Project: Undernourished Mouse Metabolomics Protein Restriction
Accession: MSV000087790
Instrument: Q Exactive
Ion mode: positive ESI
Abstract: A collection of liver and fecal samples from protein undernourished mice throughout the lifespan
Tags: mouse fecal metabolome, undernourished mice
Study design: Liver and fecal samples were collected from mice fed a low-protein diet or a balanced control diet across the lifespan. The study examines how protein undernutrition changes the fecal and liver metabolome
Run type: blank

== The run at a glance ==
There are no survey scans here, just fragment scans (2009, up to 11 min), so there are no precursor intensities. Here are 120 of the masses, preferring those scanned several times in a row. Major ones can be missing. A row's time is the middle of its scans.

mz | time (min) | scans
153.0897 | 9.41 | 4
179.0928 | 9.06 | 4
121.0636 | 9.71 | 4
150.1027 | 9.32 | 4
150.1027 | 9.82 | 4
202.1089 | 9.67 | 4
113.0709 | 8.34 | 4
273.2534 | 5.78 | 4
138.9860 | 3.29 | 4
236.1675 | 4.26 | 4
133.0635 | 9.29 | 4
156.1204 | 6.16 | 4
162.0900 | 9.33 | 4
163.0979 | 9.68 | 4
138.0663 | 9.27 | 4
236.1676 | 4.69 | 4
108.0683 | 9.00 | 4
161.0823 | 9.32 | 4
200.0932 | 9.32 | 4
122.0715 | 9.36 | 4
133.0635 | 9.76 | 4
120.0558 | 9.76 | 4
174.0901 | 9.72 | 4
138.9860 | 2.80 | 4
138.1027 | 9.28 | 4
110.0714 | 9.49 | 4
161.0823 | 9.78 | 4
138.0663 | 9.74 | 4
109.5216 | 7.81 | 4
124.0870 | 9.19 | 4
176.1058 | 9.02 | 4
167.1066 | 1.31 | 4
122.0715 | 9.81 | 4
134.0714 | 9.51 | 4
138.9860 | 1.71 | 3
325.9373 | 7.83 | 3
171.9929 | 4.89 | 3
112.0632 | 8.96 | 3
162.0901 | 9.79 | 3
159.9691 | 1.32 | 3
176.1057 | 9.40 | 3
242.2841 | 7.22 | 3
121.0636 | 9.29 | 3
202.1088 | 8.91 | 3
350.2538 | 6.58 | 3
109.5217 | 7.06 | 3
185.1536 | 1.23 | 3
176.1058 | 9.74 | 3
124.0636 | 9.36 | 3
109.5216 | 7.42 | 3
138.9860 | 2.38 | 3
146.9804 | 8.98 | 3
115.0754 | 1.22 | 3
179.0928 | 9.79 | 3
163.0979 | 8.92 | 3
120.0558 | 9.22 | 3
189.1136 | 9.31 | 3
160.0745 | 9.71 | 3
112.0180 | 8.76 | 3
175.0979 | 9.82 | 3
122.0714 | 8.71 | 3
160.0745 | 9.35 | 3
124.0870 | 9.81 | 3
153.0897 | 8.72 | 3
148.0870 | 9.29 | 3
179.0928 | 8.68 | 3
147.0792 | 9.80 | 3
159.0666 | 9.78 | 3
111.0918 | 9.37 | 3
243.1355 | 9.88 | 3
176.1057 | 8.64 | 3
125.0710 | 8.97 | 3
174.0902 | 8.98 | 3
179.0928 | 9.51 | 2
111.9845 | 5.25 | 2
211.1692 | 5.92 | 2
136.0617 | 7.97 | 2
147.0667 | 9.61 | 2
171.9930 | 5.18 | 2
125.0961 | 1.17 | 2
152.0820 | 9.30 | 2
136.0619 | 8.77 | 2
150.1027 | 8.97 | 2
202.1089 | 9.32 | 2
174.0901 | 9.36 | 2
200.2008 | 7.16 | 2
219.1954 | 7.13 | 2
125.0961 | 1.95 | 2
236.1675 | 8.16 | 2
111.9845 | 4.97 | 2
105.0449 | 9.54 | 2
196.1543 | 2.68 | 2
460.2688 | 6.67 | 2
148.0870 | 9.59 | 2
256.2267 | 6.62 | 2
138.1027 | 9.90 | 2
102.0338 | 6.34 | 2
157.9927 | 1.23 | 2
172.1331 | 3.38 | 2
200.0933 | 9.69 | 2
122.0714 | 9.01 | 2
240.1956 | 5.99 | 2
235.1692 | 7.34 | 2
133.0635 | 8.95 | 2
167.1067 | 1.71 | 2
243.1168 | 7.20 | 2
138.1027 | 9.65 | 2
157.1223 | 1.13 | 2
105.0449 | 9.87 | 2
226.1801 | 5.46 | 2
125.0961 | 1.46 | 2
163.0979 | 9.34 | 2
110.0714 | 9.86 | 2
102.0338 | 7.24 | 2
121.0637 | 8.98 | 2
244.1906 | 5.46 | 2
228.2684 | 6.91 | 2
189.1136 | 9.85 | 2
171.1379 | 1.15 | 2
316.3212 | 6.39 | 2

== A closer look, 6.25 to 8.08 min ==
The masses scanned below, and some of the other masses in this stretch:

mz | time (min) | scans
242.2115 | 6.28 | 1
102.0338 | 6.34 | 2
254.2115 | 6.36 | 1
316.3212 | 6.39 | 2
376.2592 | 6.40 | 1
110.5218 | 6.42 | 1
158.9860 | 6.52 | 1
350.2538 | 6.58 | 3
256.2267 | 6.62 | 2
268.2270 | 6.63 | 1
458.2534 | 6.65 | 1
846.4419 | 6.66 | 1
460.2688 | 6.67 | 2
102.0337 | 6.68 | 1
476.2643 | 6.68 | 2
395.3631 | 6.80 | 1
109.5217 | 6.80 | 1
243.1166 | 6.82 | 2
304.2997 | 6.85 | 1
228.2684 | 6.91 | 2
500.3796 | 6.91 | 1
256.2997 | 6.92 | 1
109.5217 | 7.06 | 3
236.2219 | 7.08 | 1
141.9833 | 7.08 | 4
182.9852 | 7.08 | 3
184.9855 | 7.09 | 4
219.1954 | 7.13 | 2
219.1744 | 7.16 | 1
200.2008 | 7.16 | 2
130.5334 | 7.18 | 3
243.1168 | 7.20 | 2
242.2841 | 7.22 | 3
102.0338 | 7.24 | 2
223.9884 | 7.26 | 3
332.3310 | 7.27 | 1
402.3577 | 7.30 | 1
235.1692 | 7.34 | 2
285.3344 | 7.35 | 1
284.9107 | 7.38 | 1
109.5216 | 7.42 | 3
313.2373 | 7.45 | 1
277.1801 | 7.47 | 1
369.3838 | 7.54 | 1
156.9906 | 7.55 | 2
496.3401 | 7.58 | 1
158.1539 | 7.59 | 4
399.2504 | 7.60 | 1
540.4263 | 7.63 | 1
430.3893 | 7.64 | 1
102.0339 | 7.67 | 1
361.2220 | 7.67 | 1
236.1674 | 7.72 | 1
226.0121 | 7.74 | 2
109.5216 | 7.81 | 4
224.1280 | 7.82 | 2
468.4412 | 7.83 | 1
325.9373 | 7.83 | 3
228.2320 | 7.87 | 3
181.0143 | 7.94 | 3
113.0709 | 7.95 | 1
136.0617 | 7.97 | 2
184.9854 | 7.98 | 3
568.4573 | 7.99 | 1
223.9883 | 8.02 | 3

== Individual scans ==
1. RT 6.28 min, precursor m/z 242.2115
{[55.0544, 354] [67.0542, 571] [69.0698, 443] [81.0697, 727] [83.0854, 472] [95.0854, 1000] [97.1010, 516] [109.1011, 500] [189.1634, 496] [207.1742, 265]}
Ion formula C14H28NO2+; adduct and structure open. Estimated probability 0.99.
Peaks:
  55.0544 C4H7+
  67.0542 C5H7+
  69.0698 C5H9+
  81.0697 C6H9+
  83.0854 C6H11+
  95.0854 C7H11+
  97.1010 C7H13+
  109.1011 C8H13+
  189.1634 C14H21+
  207.1742 C14H23O+

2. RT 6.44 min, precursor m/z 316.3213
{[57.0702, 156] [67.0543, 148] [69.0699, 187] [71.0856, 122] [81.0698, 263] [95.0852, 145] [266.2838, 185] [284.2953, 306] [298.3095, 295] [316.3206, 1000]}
Ion C19H42NO2+, likely [M+H]+ of C19H41NO2; structure open. Estimated probability 0.88.
Peaks:
  57.0702 C4H9+
  67.0543 C5H7+
  69.0699 C5H9+
  71.0856 C5H11+
  81.0698 C6H9+
  95.0852 C7H11+
  266.2838 C18H36N+
  284.2953 C18H38NO+
  298.3095 C19H40NO+
  316.3206 C19H42NO2+ precursor

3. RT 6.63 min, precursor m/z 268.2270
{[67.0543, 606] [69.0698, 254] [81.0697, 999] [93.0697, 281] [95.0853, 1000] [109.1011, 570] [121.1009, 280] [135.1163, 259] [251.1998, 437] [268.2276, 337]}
Ion formula C16H30NO2+; adduct and structure open. Estimated probability 0.98.
Peaks:
  67.0543 C5H7+
  69.0698 C5H9+
  81.0697 C6H9+
  93.0697 C7H9+
  95.0853 C7H11+
  109.1011 C8H13+
  121.1009 C9H13+
  135.1163 C10H15+
  251.1998 C16H27O2+
  268.2276 C16H30NO2+ precursor

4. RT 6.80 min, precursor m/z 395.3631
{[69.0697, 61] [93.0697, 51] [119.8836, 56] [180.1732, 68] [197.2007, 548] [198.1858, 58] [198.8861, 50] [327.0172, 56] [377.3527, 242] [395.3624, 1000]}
Ion formula probably C24H47N2O2+. Estimated probability 0.78.
Peaks:
  69.0697 C5H9+
  93.0697 C7H9+
  197.2007 C12H25N2+
  198.1858 C12H24NO+
  377.3527 C24H45N2O+
  395.3624 C24H47N2O2+ precursor
Ranked candidates for C24H46N2O2 [M+H]+:
  0.35 1,14-diazacyclohexacosane-2,15-dione, O=C1CCCCCCCCCCCNC(=O)CCCCCCCCCCCN1
  0.65 not listed

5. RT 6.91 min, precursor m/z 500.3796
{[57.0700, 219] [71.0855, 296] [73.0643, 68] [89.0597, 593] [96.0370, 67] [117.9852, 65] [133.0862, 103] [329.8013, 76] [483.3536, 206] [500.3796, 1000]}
Ion C24H54NO9+, likely [M+NH4]+ of C24H50O9; structure open. Estimated probability 0.91. Class: Organooxygen compounds.
Peaks:
  57.0700 C4H9+
  71.0855 C5H11+
  73.0643 C4H9O+
  89.0597 C4H9O2+
  133.0862 C6H13O3+
  483.3536 C24H51O9+
  500.3796 C24H54NO9+ precursor

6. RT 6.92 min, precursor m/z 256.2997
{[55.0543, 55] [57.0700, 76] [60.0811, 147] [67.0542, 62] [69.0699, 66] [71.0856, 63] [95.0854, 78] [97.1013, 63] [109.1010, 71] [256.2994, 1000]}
Ion formula C17H38N+; adduct and structure open. Estimated probability 1.00.
Peaks:
  55.0543 C4H7+
  57.0700 C4H9+
  69.0699 C5H9+
  71.0856 C5H11+
  97.1013 C7H13+
  256.2994 C17H38N+ precursor

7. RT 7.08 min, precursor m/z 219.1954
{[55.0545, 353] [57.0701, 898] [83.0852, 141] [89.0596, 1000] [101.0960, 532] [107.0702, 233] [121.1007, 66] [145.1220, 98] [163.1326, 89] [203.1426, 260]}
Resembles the [M+H]+ spectrum of Tetraethyleneglycol monobutyl ether (CCCCOCCOCCOCCOCCO, m/z 251.1853); the precursor differs by -O2. 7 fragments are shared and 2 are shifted. So [M+H]+ of C12H26O3. Treat the relationship as a lead only.
Peaks:
  55.0545 C4H7+
  57.0701 C4H9+
  83.0852 C6H11+
  101.0960 C6H13O+
  107.0702 C4H11O3+
  145.1220 C8H17O2+
  163.1326 C8H19O3+

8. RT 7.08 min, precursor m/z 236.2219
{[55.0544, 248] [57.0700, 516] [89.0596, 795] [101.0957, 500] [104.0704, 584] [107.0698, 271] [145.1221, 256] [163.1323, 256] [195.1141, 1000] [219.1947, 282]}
Comes out with scan 7, and together they fit one molecule, C12H26O3, as [M+H]+ there and [M+NH4]+ here. The ion is then C12H30NO3+.
Peaks:
  55.0544 C4H7+
  57.0700 C4H9+
  101.0957 C6H13O+
  107.0698 C4H11O3+
  163.1323 C8H19O3+
  219.1947 C12H27O3+

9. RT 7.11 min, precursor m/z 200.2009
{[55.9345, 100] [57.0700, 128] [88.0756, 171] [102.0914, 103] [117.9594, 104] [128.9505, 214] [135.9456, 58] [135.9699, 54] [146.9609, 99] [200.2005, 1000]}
Ion formula C12H26NO+; adduct and structure open.

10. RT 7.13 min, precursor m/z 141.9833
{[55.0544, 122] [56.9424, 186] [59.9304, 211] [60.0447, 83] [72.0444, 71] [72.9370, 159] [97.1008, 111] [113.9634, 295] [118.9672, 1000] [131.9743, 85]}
Likely inorganic or metal-containing ion. Estimated probability 0.80.

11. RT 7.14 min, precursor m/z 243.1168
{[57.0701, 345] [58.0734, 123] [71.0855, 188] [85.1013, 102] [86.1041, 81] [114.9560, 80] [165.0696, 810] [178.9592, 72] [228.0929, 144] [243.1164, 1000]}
Likely Triphenylmethanol, OC(c1ccccc1)(c1ccccc1)c1ccccc1 (C19H16O, [M+H-H2O]+). Estimated probability 0.79. Class: Triphenyl compounds.
Peaks:
  165.0696 C13H9+
  228.0929 C18H12+•
  243.1164 C19H15+ precursor
Ranked candidates for C19H16O [M+H-H2O]+:
  0.79 Triphenylmethanol, OC(c1ccccc1)(c1ccccc1)c1ccccc1
  0.21 not listed

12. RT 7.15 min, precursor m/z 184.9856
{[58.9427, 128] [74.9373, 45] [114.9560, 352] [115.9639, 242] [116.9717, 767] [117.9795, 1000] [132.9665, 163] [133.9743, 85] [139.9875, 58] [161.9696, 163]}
Likely inorganic or metal-containing ion. Estimated probability 0.80.

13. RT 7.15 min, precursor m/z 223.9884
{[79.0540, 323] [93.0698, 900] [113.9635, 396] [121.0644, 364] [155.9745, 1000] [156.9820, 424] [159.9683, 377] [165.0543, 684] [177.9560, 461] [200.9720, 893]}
Likely inorganic or metal-containing ion. Estimated probability 0.80.

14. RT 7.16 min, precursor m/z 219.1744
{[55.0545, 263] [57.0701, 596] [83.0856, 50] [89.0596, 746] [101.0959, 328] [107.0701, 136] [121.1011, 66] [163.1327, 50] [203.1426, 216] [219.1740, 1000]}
Ion formula C15H23O+; adduct and structure open. Estimated probability 1.00.
Peaks:
  55.0545 C4H7+
  57.0701 C4H9+
  83.0856 C6H11+
  101.0959 C6H13O+
  121.1011 C9H13+
  203.1426 C14H19O+
  219.1740 C15H23O+ precursor

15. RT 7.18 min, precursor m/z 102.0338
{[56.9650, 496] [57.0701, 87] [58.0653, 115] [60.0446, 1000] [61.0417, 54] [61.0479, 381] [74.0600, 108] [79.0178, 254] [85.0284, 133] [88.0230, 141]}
No formula scored well. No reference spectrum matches.

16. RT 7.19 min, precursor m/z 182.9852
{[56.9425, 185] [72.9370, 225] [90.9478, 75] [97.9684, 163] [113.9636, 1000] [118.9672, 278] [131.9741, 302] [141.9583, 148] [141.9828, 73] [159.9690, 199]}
Likely inorganic or metal-containing ion. Estimated probability 0.80.

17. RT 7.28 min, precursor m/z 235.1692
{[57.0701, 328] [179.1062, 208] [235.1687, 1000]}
Likely 3,5-Ditert-butyl-4-hydroxybenzaldehyde, CC(C)(C)c1cc(C=O)cc(C(C)(C)C)c1O (C15H22O2, [M+H]+). Estimated probability 0.88.
Peaks:
  57.0701 C4H9+ (piece *C(C)(C)C)
  179.1062 C11H15O2+ (piece *c1cc(C=O)cc(C(C)(C)C)c1O)
  235.1687 C15H23O2+ precursor
Ranked candidates for C15H22O2 [M+H]+:
  0.88 3,5-Ditert-butyl-4-hydroxybenzaldehyde, CC(C)(C)c1cc(C=O)cc(C(C)(C)C)c1O
  0.06 3,5-Di-tert-butylsalicylaldehyde, CC(C)(C)c1cc(C=O)c(O)c(C(C)(C)C)c1
  0.06 not listed

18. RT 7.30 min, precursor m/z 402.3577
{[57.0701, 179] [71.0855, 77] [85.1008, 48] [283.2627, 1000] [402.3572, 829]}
Ion formula C23H48NO4+; adduct and structure open. Estimated probability 0.99.
Peaks:
  57.0701 C4H9+
  71.0855 C5H11+
  85.1008 C6H13+
  283.2627 C18H35O2+
  402.3572 C23H48NO4+ precursor

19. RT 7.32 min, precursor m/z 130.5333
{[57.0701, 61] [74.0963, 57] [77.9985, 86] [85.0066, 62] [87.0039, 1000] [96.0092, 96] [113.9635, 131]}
No formula scored well. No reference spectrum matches.

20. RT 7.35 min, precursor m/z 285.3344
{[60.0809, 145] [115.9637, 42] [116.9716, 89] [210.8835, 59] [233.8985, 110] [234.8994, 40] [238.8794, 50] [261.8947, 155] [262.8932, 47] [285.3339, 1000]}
Ion formula probably C19H42N+. The selected precursor is its M+1 isotope peak.

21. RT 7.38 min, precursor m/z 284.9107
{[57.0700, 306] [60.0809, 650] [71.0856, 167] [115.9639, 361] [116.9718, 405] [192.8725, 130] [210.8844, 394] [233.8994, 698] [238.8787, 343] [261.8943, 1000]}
Likely inorganic or metal-containing ion. Estimated probability 0.80.

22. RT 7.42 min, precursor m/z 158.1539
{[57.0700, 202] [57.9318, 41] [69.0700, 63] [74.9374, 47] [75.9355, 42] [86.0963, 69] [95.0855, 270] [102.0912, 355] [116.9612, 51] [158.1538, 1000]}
Ion C9H20NO+, likely [M+H]+ of C9H19NO; structure open. Estimated probability 0.90.
Peaks:
  57.0700 C4H9+
  69.0700 C5H9+
  86.0963 C5H12N+
  95.0855 C7H11+
  102.0912 C5H12NO+
  158.1538 C9H20NO+ precursor

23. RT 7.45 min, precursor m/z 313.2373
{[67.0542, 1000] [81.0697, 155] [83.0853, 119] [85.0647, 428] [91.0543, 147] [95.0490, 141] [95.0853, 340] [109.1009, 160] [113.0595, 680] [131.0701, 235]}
Ion formula C18H33O4+; adduct and structure open. Estimated probability 0.99.
Peaks:
  67.0542 C5H7+
  81.0697 C6H9+
  83.0853 C6H11+
  85.0647 C5H9O+
  91.0543 C7H7+
  95.0490 C6H7O+
  95.0853 C7H11+
  109.1009 C8H13+
  113.0595 C6H9O2+
  131.0701 C6H11O3+

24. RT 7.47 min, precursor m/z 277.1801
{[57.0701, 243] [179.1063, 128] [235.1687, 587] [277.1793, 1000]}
Tentatively (2,6-ditert-butyl-4-formylphenyl) acetate, CC(=O)Oc1c(C(C)(C)C)cc(C=O)cc1C(C)(C)C or a related isomer (C17H24O3, [M+H]+). Estimated probability 0.51.
Peaks:
  57.0701 C4H9+
  179.1063 C11H15O2+
  235.1687 C15H23O2+
  277.1793 C17H25O3+ precursor
Ranked candidates for C17H24O3 [M+H]+:
  0.36 (2,6-ditert-butyl-4-formylphenyl) acetate, CC(=O)Oc1c(C(C)(C)C)cc(C=O)cc1C(C)(C)C
  0.05 (2,4-ditert-butyl-6-formylphenyl) acetate, CC(=O)Oc1c(C=O)cc(C(C)(C)C)cc1C(C)(C)C
  0.03 (3,6-ditert-butyl-2-formylphenyl) acetate, CC(=O)Oc1c(C(C)(C)C)ccc(C(C)(C)C)c1C=O
  0.03 CC(=O)OC=C1C=C(C(C)(C)C)C(=O)C(C(C)(C)C)=C1
  0.53 not listed

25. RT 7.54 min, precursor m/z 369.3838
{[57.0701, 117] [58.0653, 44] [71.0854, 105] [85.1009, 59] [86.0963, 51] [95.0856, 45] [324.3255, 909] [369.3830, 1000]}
Likely Stearamidopropyl dimethylamine, CCCCCCCCCCCCCCCCCC(=O)NCCCN(C)C or a close isomer (C23H48N2O, [M+H]+). Estimated probability 0.72. Class: Fatty Acyls.
Peaks:
  57.0701 C4H9+
  58.0653 C3H8N+
  71.0854 C5H11+
  85.1009 C6H13+
  86.0963 C5H12N+
  95.0856 C7H11+
  324.3255 C21H42NO+
  369.3830 C23H49N2O+ precursor

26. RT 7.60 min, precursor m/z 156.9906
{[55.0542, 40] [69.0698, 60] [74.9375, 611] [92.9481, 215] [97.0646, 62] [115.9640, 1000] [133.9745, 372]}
Likely inorganic or metal-containing ion. Estimated probability 0.80.

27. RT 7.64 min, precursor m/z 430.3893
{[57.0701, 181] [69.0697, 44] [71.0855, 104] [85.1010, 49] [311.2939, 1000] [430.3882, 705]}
Ion formula C25H52NO4+; adduct and structure open. Estimated probability 0.93. Class: Fatty Acyls.
Peaks:
  57.0701 C4H9+
  69.0697 C5H9+
  71.0855 C5H11+
  85.1010 C6H13+
  311.2939 C20H39O2+
  430.3882 C25H52NO4+ precursor

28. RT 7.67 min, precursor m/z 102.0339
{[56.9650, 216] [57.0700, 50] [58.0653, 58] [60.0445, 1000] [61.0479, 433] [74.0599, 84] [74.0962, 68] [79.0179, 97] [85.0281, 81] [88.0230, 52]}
No formula scored well. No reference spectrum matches.

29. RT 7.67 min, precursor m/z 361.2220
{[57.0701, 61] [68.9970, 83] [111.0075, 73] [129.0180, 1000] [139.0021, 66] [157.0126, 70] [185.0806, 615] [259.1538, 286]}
[M+H]+, C18H32O7, CCCCOC(=O)CC(O)(CC(=O)OCCCC)C(=O)OCCCC, Tributyl citrate [level 2]. (Organic acids and derivatives / Carboxylic acids and derivatives).
Peaks:
  57.0701 C4H9+ (piece *CCCC)
  68.9970 C3HO2+
  111.0075 C5H3O3+
  129.0180 C5H5O4+
  157.0126 C6H5O5+
  185.0806 C9H13O4+

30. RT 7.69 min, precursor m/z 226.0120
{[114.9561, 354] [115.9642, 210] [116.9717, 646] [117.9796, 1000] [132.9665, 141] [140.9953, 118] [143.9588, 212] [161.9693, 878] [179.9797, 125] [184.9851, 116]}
Likely inorganic or metal-containing ion. Estimated probability 0.80.

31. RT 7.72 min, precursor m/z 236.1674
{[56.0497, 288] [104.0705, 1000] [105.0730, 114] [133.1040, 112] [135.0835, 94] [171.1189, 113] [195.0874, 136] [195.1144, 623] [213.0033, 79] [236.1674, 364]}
Low-mass fragments fit 104.0705 C4H10NO2+. No formula scored well. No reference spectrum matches.

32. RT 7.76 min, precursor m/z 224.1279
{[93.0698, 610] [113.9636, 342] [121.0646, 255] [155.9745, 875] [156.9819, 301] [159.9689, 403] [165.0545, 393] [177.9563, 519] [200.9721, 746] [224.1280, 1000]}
Ion formula C12H18NO3+; adduct and structure open. This scan alone may not settle the call. Some main peaks are unassigned, so the spectrum may be mixed.

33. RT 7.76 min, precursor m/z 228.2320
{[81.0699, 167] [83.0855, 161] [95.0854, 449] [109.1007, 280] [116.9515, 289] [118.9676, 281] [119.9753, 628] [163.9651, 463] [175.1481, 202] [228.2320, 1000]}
Ion formula probably C14H30NO+. This scan alone may not settle the call.

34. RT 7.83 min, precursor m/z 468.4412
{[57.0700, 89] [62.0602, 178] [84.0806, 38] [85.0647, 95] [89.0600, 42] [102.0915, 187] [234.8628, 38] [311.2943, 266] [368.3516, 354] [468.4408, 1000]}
Likely CCCCCCCCCCCCCCCCCC(=O)OCCN1C(C)(C)CC(O)CC1(C)C or a close isomer (C29H57NO3, [M+H]+). Estimated probability 0.70. Class: Fatty Acyls.
Peaks:
  57.0700 C4H9+
  62.0602 C2H8NO+
  84.0806 C5H10N+
  85.0647 C5H9O+
  102.0915 C5H12NO+
  311.2943 C20H39O2+
  368.3516 C23H46NO2+
  468.4408 C29H58NO3+ precursor

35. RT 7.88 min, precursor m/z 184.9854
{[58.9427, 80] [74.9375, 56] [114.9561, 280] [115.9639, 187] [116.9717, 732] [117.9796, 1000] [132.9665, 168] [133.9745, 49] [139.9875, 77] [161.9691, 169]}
Likely inorganic or metal-containing ion. Estimated probability 0.80.

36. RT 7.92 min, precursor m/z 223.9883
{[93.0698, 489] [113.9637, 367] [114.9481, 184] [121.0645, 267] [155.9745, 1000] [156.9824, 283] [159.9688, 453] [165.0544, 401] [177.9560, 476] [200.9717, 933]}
Likely inorganic or metal-containing ion. Estimated probability 0.80.

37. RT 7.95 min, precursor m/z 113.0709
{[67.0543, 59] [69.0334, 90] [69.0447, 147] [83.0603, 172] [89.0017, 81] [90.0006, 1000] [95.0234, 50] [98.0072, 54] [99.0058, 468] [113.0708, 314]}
Ion formula C5H9N2O+; adduct and structure open. This scan alone may not settle the call. Some main peaks are unassigned, so the spectrum may be mixed.

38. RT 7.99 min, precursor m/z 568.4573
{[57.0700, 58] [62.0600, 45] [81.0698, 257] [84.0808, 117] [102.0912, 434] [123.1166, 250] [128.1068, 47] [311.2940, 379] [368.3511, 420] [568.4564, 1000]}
Ion formula C33H62NO6+; adduct and structure open. Estimated probability 0.99. Class: Fatty Acyls.
Peaks:
  57.0700 C4H9+
  62.0600 C2H8NO+
  81.0698 C6H9+
  84.0808 C5H10N+
  102.0912 C5H12NO+
  123.1166 C9H15+
  128.1068 C7H14NO+
  311.2940 C20H39O2+
  368.3511 C23H46NO2+
  568.4564 C33H62NO6+ precursor

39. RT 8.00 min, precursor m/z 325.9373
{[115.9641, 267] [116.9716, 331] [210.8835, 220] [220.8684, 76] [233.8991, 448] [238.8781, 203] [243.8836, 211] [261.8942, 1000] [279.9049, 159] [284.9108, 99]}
Likely inorganic or metal-containing ion. Estimated probability 0.80.

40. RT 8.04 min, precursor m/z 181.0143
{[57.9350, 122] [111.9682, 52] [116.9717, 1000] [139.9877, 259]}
Likely inorganic or metal-containing ion. Estimated probability 0.80.

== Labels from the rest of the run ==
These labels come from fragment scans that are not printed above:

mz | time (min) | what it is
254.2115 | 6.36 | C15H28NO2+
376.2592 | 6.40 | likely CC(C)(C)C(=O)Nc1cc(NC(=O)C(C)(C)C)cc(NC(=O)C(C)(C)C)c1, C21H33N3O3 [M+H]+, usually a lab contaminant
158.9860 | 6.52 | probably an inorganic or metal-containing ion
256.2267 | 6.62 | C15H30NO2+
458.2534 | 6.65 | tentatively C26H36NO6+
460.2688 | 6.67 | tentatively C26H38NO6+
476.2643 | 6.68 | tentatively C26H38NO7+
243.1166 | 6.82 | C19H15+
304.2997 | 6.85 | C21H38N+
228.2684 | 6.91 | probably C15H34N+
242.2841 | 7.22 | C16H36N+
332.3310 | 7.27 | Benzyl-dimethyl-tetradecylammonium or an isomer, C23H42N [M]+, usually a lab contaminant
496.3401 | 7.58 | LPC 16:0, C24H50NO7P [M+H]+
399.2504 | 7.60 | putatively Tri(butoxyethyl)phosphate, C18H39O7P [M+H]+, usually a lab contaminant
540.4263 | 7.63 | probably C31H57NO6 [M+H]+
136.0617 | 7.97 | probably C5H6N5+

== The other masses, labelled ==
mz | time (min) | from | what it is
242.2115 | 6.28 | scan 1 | C14H28NO2+
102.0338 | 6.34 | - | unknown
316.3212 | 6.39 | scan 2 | probably C19H41NO2 [M+H]+
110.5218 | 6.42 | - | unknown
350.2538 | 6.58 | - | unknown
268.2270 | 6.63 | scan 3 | C16H30NO2+
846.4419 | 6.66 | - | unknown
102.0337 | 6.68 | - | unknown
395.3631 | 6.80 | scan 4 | tentatively C24H47N2O2+
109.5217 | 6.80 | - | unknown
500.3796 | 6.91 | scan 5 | probably C24H50O9 [M+NH4]+
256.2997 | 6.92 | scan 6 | C17H38N+
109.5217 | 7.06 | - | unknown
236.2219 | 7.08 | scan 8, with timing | probably [M+NH4]+ of the molecule that gives 219.1954 (C12H26O3)
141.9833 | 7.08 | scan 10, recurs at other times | probably an inorganic or metal-containing ion (perhaps background, or a peak's tail)
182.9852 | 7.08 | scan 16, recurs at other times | probably an inorganic or metal-containing ion (perhaps background, or a peak's tail)
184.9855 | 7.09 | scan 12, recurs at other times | probably an inorganic or metal-containing ion (perhaps background, or a peak's tail)
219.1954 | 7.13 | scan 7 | probably C12H26O3 [M+H]+
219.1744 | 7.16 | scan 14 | C15H23O+
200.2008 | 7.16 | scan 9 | probably C12H26NO+
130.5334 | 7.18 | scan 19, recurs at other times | unknown (perhaps background, or a peak's tail)
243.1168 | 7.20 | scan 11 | likely Triphenylmethanol, C19H16O [M+H-H2O]+
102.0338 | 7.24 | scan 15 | unknown
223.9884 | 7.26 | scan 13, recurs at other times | probably an inorganic or metal-containing ion (perhaps background, or a peak's tail)
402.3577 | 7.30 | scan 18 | C23H48NO4+
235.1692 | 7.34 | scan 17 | likely 3,5-Ditert-butyl-4-hydroxybenzaldehyde, C15H22O2 [M+H]+, usually a lab contaminant
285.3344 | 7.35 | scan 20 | perhaps an isotope peak of C19H42N+
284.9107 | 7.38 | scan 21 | probably an inorganic or metal-containing ion
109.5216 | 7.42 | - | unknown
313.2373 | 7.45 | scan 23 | C18H33O4+
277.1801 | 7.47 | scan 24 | tentatively (2,6-ditert-butyl-4-formylphenyl) acetate or an isomer, C17H24O3 [M+H]+, usually a lab contaminant
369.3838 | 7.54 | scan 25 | likely Stearamidopropyl dimethylamine or an isomer, C23H48N2O [M+H]+, usually a lab contaminant
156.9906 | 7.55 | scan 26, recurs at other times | probably an inorganic or metal-containing ion (perhaps background, or a peak's tail)
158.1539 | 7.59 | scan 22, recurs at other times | probably C9H19NO [M+H]+ (perhaps background, or a peak's tail)
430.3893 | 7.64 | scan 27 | C25H52NO4+
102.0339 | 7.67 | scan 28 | unknown
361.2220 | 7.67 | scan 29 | putatively Tributyl citrate, C18H32O7 [M+H]+, usually a lab contaminant
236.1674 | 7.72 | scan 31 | unknown
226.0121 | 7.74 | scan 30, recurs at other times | probably an inorganic or metal-containing ion (perhaps background, or a peak's tail)
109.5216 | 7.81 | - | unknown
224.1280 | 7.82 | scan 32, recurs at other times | probably C12H18NO3+ (the spectrum may be mixed) (perhaps background, or a peak's tail)
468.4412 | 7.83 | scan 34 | likely CCCCCCCCCCCCCCCCCC(=O)OCCN1C(C)(C)CC(O)CC1(C)C or an isomer, C29H57NO3 [M+H]+, usually a lab contaminant
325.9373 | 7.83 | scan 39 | probably an inorganic or metal-containing ion
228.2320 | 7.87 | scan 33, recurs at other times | tentatively C14H30NO+ (perhaps background, or a peak's tail)
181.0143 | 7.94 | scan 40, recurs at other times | probably an inorganic or metal-containing ion (perhaps background, or a peak's tail)
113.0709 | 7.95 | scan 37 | probably C5H9N2O+ (the spectrum may be mixed)
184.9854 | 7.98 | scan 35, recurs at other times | probably an inorganic or metal-containing ion (perhaps background, or a peak's tail)
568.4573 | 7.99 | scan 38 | C33H62NO6+
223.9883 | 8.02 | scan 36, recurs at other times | probably an inorganic or metal-containing ion (perhaps background, or a peak's tail)

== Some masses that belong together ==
- At 7.13 min, 2 masses probably come from one molecule, C12H26O3: 219.1954 [M+H]+ and 236.2219 [M+NH4]+.